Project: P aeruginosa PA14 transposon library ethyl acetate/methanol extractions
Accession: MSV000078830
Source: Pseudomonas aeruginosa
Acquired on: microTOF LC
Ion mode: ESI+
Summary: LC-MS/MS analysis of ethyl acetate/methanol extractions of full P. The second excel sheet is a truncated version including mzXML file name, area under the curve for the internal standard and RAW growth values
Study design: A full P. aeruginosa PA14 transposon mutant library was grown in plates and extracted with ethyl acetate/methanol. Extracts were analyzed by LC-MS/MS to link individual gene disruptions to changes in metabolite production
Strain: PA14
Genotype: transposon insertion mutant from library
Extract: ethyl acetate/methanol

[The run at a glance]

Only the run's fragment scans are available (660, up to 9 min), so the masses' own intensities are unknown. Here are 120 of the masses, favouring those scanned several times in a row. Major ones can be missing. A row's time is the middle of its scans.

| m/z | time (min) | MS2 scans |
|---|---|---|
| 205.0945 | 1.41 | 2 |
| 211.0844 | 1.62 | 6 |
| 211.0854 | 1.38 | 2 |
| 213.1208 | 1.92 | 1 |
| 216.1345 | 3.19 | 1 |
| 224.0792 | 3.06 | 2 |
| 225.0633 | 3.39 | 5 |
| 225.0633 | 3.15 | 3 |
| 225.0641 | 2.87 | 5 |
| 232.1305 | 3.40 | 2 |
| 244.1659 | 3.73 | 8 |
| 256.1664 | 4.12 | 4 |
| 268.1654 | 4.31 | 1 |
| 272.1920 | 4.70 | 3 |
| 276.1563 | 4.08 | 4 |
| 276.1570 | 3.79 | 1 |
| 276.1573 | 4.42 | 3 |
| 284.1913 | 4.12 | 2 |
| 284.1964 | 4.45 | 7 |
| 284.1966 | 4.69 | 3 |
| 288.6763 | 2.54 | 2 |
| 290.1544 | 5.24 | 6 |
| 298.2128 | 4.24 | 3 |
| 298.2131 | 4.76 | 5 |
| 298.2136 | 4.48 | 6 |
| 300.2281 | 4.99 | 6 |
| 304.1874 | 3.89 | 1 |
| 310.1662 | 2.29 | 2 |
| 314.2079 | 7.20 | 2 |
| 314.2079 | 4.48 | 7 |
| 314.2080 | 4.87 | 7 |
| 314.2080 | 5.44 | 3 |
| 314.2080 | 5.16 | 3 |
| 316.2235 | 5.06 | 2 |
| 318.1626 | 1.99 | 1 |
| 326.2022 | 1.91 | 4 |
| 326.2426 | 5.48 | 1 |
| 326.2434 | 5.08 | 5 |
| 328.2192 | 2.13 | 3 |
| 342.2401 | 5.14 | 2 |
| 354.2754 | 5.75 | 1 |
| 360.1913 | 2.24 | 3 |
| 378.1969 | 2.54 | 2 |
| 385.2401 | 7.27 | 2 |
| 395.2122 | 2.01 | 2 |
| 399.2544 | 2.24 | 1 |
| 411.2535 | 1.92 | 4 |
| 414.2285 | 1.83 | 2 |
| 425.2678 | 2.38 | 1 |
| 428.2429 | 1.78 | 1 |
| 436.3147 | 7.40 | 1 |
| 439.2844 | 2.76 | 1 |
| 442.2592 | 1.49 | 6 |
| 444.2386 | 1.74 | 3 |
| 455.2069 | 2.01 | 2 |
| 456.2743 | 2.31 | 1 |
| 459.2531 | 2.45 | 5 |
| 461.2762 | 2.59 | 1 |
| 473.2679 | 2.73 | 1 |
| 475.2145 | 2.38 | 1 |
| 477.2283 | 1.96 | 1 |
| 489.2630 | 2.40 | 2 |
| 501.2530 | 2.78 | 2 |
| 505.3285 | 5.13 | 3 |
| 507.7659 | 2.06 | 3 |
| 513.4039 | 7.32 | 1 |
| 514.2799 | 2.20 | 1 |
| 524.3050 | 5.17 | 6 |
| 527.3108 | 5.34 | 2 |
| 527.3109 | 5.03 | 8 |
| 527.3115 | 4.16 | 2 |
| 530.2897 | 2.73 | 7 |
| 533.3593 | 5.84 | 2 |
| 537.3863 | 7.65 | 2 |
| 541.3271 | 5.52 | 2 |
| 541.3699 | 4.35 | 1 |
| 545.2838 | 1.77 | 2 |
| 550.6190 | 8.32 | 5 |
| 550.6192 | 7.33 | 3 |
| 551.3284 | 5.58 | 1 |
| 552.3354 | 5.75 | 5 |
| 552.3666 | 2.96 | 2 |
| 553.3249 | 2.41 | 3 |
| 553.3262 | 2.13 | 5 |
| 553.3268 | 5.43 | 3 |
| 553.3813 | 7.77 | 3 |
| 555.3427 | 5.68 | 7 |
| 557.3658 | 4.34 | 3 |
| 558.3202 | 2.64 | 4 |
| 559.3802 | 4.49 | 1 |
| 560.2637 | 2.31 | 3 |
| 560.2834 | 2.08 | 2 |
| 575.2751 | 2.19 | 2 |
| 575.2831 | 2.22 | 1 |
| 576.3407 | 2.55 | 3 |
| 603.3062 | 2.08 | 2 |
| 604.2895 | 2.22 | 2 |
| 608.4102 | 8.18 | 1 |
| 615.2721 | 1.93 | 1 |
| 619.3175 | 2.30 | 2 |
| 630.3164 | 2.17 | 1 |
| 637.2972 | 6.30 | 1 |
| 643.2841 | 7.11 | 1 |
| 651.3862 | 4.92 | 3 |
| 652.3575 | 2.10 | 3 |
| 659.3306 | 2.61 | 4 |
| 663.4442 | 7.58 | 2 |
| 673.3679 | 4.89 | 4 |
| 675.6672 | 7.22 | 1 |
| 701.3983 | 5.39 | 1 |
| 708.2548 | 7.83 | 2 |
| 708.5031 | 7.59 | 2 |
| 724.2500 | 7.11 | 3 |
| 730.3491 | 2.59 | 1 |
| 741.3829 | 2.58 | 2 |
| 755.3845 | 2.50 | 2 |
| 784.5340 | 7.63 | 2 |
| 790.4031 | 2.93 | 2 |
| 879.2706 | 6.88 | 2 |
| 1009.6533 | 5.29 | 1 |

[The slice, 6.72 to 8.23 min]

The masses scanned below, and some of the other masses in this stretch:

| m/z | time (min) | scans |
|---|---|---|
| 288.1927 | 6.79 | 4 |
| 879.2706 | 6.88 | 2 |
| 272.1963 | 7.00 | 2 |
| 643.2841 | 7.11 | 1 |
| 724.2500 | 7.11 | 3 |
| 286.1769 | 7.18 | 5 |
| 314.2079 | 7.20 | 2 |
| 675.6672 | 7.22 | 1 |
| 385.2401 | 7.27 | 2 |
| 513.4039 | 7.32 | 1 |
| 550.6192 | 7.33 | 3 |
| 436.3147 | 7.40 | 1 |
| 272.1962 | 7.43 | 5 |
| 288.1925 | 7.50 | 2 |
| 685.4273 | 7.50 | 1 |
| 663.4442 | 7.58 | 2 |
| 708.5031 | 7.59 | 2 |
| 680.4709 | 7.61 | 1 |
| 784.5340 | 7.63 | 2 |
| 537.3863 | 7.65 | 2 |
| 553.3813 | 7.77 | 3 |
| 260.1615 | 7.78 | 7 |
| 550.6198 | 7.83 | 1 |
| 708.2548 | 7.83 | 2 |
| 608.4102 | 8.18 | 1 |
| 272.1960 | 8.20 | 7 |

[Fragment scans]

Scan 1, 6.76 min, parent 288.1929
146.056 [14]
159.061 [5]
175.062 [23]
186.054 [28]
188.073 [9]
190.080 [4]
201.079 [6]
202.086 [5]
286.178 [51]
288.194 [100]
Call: Tentative composition C18H26NO2+.

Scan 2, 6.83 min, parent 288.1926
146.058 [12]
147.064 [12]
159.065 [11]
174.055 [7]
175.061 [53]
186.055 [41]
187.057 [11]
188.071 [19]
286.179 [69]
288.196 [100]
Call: Ion formula C18H26NO2+; adduct and structure open.

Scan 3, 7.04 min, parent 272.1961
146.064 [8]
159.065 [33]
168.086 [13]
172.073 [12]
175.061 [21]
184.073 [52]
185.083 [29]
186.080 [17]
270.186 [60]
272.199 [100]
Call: Probably not a sample metabolite as such: magnesium adduct ion, MgC13H27N3Na+. This scan alone may not settle the call.

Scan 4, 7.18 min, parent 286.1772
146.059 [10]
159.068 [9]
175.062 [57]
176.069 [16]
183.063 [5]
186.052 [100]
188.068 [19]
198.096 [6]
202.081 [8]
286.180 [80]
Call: Ion C18H24NO2+, likely [M+H]+ of C18H23NO2; structure open. Class: Quinolines and derivatives.
Peaks: 146.059 C9H8NO+; 176.069 C10H10NO2+; 188.068 C11H10NO2+; 286.180 C18H24NO2+ precursor

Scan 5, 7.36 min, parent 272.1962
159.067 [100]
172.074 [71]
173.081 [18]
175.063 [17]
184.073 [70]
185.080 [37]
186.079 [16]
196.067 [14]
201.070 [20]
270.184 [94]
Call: Probably not a sample metabolite as such: magnesium adduct ion, MgC13H27N3Na+. This scan alone may not settle the call.

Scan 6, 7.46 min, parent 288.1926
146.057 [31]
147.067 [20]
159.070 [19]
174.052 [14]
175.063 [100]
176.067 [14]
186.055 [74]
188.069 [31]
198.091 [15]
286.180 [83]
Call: Ion formula C18H26NO2+; adduct and structure open.

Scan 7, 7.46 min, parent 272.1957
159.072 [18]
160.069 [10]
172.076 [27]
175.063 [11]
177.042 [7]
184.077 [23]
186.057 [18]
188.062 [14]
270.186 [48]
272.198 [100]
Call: Probably not a sample metabolite as such: magnesium adduct ion, MgC13H27N3Na+.

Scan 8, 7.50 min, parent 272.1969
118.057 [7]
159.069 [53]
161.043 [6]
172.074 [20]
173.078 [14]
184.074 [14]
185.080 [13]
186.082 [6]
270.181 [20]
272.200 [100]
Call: Probably not a sample metabolite as such: magnesium adduct ion, MgC13H27N3Na+. This scan alone may not settle the call.

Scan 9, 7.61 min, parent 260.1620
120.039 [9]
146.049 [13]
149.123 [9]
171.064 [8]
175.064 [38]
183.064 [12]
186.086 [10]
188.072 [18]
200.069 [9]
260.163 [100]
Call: Tentative composition C16H22NO2+.

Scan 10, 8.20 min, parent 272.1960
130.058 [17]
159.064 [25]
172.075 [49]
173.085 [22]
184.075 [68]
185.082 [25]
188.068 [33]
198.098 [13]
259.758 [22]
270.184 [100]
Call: Probably not a sample metabolite as such: magnesium adduct ion, MgC13H27N3Na+. This scan alone may not settle the call.

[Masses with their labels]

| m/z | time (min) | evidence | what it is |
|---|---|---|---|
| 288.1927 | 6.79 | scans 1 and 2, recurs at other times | tentatively C18H26NO2+ (perhaps background, or a peak's tail) |
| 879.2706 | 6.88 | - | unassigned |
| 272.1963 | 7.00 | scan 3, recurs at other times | probably a magnesium adduct ion (perhaps background, or a peak's tail) |
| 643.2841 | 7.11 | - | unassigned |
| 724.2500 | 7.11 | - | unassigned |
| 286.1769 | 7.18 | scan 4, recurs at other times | probably C18H23NO2 [M+H]+ (perhaps background, or a peak's tail) |
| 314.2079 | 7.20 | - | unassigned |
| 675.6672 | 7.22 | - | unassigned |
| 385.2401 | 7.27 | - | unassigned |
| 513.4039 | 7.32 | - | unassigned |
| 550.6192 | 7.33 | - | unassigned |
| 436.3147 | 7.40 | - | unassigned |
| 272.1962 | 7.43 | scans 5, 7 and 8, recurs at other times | probably a magnesium adduct ion (perhaps background, or a peak's tail) |
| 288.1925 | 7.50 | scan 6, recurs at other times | probably C18H26NO2+ (perhaps background, or a peak's tail) |
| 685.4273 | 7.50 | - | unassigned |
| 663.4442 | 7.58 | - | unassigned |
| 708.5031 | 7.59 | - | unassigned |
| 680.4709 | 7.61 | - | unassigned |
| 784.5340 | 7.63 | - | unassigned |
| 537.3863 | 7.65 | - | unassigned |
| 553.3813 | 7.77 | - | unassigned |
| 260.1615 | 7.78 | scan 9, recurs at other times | tentatively C16H22NO2+ (perhaps background, or a peak's tail) |
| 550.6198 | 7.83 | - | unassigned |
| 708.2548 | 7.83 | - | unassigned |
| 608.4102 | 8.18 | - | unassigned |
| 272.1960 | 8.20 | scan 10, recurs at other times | probably a magnesium adduct ion (perhaps background, or a peak's tail) |